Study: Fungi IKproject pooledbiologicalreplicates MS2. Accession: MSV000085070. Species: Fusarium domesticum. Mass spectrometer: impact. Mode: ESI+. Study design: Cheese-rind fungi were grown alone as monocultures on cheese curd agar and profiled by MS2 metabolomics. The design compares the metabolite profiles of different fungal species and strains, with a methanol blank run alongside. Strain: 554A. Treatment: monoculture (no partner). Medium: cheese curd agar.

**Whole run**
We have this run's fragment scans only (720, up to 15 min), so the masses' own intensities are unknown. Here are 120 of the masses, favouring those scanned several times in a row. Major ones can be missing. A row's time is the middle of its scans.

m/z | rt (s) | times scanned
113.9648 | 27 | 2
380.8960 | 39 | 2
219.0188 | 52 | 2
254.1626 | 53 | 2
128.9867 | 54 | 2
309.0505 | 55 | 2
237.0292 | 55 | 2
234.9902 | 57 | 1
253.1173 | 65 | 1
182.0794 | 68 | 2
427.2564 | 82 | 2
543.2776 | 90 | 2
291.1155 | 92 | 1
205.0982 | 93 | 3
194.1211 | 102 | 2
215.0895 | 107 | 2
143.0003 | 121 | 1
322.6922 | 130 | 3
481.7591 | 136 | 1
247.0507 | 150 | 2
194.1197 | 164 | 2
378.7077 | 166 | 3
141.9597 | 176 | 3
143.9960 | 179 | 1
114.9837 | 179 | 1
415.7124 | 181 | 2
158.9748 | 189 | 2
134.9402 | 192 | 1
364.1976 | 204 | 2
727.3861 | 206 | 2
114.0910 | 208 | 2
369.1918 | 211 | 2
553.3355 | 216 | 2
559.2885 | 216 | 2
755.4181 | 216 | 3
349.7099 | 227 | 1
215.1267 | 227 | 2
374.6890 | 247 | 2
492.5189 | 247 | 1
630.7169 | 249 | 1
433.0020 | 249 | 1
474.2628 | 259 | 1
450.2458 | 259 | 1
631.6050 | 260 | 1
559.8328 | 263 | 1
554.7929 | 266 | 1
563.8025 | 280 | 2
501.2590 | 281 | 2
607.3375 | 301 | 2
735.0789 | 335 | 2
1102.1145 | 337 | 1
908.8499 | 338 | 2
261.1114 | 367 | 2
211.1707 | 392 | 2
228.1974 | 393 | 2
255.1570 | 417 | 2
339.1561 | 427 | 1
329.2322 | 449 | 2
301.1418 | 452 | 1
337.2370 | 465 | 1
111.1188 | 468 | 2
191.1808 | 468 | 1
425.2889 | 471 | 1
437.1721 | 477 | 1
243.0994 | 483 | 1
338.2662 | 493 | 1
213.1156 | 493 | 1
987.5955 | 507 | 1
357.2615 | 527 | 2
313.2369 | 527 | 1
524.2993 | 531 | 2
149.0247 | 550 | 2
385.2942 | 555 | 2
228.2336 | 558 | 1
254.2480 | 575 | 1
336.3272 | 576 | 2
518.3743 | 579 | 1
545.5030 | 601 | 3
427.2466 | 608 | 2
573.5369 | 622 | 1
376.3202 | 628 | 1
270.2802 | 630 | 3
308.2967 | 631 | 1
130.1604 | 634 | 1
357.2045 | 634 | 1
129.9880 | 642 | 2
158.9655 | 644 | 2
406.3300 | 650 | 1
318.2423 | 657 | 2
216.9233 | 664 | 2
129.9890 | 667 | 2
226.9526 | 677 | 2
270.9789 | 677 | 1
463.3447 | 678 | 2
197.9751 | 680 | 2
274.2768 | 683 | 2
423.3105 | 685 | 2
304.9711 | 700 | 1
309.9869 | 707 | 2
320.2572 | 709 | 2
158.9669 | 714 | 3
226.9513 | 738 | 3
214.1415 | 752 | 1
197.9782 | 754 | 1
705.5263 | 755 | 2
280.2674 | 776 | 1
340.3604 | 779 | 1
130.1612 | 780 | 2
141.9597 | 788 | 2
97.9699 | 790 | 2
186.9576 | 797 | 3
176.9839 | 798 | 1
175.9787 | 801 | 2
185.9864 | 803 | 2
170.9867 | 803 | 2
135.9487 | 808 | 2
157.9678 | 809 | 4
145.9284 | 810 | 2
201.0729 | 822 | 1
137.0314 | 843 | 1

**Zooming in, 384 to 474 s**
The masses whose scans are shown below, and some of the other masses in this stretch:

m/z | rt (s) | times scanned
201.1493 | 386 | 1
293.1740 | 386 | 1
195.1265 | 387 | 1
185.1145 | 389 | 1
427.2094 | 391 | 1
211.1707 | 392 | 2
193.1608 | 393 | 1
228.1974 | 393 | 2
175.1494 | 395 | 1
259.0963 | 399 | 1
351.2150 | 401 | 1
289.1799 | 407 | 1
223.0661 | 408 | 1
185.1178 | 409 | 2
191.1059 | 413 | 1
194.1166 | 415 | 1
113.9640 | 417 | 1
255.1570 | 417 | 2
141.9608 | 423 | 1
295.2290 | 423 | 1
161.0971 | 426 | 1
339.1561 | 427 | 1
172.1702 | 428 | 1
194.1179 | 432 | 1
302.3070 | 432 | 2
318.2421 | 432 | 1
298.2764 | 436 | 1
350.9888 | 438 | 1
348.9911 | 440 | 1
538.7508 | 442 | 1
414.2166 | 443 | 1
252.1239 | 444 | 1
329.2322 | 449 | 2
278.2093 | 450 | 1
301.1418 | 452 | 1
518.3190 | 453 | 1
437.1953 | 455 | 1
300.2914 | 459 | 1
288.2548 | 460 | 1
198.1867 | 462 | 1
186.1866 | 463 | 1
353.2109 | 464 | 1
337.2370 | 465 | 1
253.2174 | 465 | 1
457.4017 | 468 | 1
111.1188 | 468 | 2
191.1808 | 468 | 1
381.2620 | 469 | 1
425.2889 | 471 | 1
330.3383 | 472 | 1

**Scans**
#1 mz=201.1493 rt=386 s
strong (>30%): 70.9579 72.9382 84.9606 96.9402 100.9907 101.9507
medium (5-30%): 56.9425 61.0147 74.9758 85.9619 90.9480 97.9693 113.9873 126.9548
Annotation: No confident formula. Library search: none.

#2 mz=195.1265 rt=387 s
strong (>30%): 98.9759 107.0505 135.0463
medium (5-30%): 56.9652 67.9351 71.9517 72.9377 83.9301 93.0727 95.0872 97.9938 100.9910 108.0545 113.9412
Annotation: No confident formula. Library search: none.

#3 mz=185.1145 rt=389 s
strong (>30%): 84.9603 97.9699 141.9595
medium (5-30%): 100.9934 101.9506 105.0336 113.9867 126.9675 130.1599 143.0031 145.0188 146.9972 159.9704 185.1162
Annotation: No confident formula. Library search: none.

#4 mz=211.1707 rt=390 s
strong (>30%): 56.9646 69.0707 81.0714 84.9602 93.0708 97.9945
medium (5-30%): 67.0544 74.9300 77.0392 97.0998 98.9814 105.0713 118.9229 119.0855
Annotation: Ion formula probably C13H23O2+. This scan alone may not settle the call. Much of the strong signal is not assigned to this ion.

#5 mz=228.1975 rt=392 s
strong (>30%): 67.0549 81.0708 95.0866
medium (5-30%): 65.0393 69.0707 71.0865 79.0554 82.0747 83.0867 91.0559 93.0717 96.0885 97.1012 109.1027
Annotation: The ion is C13H26NO2+. Likely class: Fatty Acyls.
Peak assignments: 109.1027 = C8H13+; 97.1012 = C7H13+; 95.0866 = C7H11+; 83.0867 = C6H11+; 81.0708 = C6H9+; 79.0554 = C6H7+; 71.0865 = C5H11+; 69.0707 = C5H9+; 67.0549 = C5H7+; 65.0393 = C5H5+

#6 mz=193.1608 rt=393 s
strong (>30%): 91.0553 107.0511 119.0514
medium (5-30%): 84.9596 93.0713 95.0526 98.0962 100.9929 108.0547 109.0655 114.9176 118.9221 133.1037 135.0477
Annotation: By mass alone: 93.0713 C7H9+, 91.0553 C7H7+. Often a marker: 91.0553 (benzyl or tropylium); isomers are possible. No confident formula. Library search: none.

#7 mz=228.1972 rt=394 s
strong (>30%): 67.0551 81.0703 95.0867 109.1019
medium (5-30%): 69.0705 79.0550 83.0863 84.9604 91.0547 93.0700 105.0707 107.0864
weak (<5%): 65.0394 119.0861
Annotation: The ion is C13H26NO2+. Likely class: Fatty Acyls.
Peak assignments: 119.0861 = C9H11+; 109.1019 = C8H13+; 107.0864 = C8H11+; 105.0707 = C8H9+; 95.0867 = C7H11+; 93.0700 = C7H9+; 91.0547 = C7H7+; 83.0863 = C6H11+; 81.0703 = C6H9+; 79.0550 = C6H7+; 69.0705 = C5H9+; 67.0551 = C5H7+; 65.0394 = C5H5+

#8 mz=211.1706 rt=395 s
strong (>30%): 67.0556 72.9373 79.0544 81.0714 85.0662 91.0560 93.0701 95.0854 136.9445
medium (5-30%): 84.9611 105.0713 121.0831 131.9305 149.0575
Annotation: Ion formula probably C13H23O2+. Much of the strong signal is not assigned to this ion.

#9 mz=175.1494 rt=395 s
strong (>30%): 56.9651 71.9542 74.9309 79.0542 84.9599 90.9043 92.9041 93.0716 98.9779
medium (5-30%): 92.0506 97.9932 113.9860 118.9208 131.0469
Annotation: Ion formula probably C13H19+. The call may need more than this one scan. Much of the strong signal is not assigned to this ion.

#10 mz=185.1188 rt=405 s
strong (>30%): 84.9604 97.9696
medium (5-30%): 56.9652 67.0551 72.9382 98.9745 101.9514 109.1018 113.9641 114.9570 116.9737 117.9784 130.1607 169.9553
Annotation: Ion formula probably C10H17O3+. The call may need more than this one scan. Much of the strong signal is not assigned to this ion.

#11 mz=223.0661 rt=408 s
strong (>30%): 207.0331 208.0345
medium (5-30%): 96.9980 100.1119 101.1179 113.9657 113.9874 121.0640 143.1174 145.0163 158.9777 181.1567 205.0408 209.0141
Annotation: No confident formula. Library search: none.

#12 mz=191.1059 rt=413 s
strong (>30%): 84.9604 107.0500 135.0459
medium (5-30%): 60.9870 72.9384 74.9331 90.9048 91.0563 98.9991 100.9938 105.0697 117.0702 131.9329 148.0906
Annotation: Ion formula probably C12H15O2+. Much of the strong signal is not assigned to this ion.

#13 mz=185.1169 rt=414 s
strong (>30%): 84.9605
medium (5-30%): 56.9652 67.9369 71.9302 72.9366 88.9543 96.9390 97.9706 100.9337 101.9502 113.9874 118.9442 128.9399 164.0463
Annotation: Ion formula probably C10H17O3+. Much of the strong signal is not assigned to this ion.

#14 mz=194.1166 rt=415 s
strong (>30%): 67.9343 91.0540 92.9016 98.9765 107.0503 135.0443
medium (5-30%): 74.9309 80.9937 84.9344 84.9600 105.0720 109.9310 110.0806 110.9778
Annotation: Ion formula probably C11H16NO2+. Much of the strong signal is not assigned to this ion.

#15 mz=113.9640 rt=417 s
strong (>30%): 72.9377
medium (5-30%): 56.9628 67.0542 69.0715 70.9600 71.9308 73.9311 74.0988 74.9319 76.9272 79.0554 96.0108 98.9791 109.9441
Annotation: No confident formula. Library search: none.

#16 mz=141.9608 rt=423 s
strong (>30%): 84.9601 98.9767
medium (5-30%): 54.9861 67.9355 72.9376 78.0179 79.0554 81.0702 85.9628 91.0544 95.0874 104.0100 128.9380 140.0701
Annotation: No confident formula. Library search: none.

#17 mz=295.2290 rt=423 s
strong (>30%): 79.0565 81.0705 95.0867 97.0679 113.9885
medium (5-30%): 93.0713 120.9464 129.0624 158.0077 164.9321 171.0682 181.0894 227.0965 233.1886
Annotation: Ion formula probably C18H31O3+. The call may need more than this one scan. Much of the strong signal is not assigned to this ion.

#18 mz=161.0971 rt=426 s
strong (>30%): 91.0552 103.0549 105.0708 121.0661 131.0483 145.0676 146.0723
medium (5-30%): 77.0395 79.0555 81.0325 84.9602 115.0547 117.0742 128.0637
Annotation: Ion formula probably C11H13O+. The call may need more than this one scan.
Peak assignments: 146.0723 = C10H10O+•; 128.0637 = C10H8+•; 121.0661 = C8H9O+; 115.0547 = C9H7+; 105.0708 = C8H9+; 103.0549 = C8H7+; 91.0552 = C7H7+; 79.0555 = C6H7+; 77.0395 = C6H5+

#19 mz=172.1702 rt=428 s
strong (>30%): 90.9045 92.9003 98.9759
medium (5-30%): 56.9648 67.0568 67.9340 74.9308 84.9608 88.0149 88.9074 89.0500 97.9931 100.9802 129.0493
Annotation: Ion formula probably C10H22NO+. Much of the strong signal is not assigned to this ion.

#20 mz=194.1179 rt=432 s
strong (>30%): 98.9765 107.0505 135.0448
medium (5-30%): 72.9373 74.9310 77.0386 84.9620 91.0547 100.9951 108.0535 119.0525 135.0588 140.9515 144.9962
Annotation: Ion C11H16NO2+, likely [M+H]+ of C11H15NO2; structure open. Much of the strong signal is not assigned to this ion.

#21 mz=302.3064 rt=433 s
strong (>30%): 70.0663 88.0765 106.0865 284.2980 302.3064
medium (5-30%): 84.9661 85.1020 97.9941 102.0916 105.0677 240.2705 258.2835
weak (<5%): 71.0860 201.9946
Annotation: Ion C18H40NO2+, likely [M+H]+ of C18H39NO2; structure open.
Peak assignments: 302.3064 = C18H40NO2+ (precursor); 284.2980 = C18H38NO+; 240.2705 = C16H34N+; 106.0865 = C4H12NO2+; 102.0916 = C5H12NO+; 88.0765 = C4H10NO+; 85.1020 = C6H13+; 71.0860 = C5H11+; 70.0663 = C4H8N+
Candidates, with the chance of each: 2,2'-(Tetradecylimino)diethanol, CCCCCCCCCCCCCCN(CCO)CCO as [M+H]+, p=31%; stearic acid, CCCCCCCCCCCCCCCCCC(=O)O as [M+NH4]+, p=4%; something else, p=65%

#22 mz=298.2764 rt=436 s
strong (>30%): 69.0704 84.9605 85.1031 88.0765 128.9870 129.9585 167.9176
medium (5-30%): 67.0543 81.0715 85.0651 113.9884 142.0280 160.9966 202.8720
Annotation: Ion formula probably C18H36NO2+. The call may need more than this one scan. Much of the strong signal is not assigned to this ion.

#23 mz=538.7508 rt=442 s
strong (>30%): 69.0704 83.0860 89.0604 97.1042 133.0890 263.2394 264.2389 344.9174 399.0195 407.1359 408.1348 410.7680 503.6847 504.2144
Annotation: By mass alone: 89.0604 C4H9O2+, 83.0860 C6H11+, 69.0704 C5H9+. Often a marker: 89.0604 (polyethylene glycol unit); isomers are possible. No confident formula. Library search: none.

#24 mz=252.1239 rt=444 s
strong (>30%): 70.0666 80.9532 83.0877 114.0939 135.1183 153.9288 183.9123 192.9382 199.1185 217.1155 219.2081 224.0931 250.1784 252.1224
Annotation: Precursor loses C2H4 to 224.0931. By mass alone: 135.1183 C10H15+, 70.0666 C4H8N+. Often a marker: 70.0666 (proline immonium); isomers are possible. No confident formula. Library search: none.

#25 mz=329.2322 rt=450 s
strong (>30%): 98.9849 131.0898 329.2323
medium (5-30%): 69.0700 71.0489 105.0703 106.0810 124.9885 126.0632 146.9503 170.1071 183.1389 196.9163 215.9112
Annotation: By mass alone: 105.0703 C8H9+, 69.0700 C5H9+. No confident formula. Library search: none.

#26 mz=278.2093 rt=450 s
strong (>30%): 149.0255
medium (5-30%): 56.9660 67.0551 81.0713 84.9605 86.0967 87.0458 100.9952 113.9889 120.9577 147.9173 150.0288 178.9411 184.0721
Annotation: By mass alone: 86.0967 C5H12N+, 81.0713 C6H9+, 67.0551 C5H7+. No confident formula. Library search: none.

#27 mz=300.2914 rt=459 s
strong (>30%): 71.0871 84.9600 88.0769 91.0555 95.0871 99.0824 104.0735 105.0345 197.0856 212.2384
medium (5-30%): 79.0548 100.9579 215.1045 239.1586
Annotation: Ion formula probably C18H38NO2+. Much of the strong signal is not assigned to this ion.

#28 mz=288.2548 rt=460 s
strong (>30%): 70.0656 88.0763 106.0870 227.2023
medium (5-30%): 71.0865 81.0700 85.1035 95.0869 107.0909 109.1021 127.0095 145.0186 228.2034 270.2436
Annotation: C16H33NO3, [M+H]+: Lauryl diethanolamide or an isomer (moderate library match). C(CCC)CCCCCCCC(=O)N(CCO)CCO Chain isomers are possible. Compound class: Lipids and lipid-like molecules / Fatty Acyls.
Peak assignments: 270.2436 = C16H32NO2+; 227.2023 = C14H27O2+; 109.1021 = C8H13+; 106.0870 = C4H12NO2+; 95.0869 = C7H11+; 88.0763 = C4H10NO+; 81.0700 = C6H9+; 71.0865 = C5H11+; 70.0656 = C4H8N+

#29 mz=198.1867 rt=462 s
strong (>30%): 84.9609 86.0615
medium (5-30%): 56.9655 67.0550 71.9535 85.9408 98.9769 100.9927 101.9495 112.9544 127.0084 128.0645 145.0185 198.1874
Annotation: By mass alone: 86.0615 C4H8NO+, 67.0550 C5H7+. No confident formula. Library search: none.

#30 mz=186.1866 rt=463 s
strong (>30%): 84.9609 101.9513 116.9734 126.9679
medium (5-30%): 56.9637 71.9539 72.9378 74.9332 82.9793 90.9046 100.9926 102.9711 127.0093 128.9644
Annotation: No confident formula. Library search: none.

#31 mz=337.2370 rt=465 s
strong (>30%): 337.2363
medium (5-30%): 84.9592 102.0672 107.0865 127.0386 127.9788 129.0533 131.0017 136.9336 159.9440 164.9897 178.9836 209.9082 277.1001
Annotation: Ion formula probably C20H33O4+.

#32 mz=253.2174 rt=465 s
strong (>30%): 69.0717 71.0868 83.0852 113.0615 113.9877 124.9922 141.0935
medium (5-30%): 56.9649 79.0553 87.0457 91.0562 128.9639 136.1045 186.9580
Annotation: Ion formula probably C16H29O2+. Much of the strong signal is not assigned to this ion.

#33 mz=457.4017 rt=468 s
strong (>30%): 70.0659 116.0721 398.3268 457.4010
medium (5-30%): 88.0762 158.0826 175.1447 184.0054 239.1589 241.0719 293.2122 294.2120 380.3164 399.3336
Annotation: Precursor loses C3H9N to 398.3268. By mass alone: 116.0721 C5H10NO2+, 88.0762 C4H10NO+, 70.0659 C4H8N+. Often a marker: 70.0659 (proline immonium); isomers are possible. Ranked ion formulas (unconfirmed): C26H53N2O4+, score 0.24. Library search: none.

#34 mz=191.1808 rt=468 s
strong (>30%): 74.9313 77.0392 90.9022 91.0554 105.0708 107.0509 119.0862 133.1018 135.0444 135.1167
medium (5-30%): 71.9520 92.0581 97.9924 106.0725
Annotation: Ion formula probably C14H23+. The call may need more than this one scan. Much of the strong signal is not assigned to this ion.

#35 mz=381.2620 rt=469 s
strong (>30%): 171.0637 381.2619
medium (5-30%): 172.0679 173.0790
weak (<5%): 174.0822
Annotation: Ion formula probably C20H38NaO5+.
Peak assignments: 381.2619 = C20H38NaO5+ (precursor); 173.0790 = C6H14NaO4+; 171.0637 = C6H12NaO4+

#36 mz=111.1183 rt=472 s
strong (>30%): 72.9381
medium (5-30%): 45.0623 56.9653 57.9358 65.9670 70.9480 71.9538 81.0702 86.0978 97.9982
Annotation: By mass alone: 81.0702 C6H9+. No confident formula. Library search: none.

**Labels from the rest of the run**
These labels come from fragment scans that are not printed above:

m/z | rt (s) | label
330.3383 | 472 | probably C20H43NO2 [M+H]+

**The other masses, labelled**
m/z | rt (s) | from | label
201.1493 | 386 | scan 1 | unlabelled
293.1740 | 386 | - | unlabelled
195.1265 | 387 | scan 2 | unlabelled
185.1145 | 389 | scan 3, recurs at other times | unlabelled (perhaps background, or a peak's tail)
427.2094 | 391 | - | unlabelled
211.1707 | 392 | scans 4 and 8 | tentatively C13H23O2+ (the spectrum may be mixed)
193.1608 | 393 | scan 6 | unlabelled
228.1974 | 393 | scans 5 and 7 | C13H26NO2+
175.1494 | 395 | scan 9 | tentatively C13H19+ (the spectrum may be mixed)
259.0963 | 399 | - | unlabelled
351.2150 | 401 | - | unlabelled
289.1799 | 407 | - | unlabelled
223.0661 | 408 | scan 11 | unlabelled
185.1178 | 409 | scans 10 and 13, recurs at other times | tentatively C10H17O3+ (the spectrum may be mixed) (perhaps background, or a peak's tail)
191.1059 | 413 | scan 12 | tentatively C12H15O2+ (the spectrum may be mixed)
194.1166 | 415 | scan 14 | tentatively C11H16NO2+ (the spectrum may be mixed)
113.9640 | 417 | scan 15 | unlabelled
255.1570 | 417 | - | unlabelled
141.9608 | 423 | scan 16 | unlabelled
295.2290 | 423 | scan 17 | tentatively C18H31O3+ (the spectrum may be mixed)
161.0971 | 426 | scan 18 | tentatively C11H13O+
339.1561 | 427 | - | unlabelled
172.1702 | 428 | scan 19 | tentatively C10H22NO+ (the spectrum may be mixed)
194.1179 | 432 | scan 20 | probably C11H15NO2 [M+H]+ (the spectrum may be mixed)
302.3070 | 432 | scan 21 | probably C18H39NO2 [M+H]+
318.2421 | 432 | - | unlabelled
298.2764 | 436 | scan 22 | tentatively C18H36NO2+ (the spectrum may be mixed)
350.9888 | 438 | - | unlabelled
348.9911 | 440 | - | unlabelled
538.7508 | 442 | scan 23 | unlabelled
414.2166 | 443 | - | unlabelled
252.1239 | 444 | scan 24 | unlabelled
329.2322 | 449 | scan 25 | unlabelled
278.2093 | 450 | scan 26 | unlabelled
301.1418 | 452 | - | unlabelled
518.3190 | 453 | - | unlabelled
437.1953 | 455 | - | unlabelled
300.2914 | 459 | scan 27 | tentatively C18H38NO2+ (the spectrum may be mixed)
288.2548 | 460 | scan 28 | tentatively Lauryl diethanolamide or an isomer, C16H33NO3 [M+H]+, usually a lab contaminant
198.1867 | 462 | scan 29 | unlabelled
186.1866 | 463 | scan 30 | unlabelled
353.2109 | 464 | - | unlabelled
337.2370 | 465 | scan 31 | tentatively C20H33O4+
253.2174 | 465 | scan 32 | tentatively C16H29O2+ (the spectrum may be mixed)
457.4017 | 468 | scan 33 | unlabelled
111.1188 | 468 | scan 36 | unlabelled
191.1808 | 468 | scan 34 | tentatively C14H23+ (the spectrum may be mixed)
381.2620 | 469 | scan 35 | tentatively C20H38NaO5+
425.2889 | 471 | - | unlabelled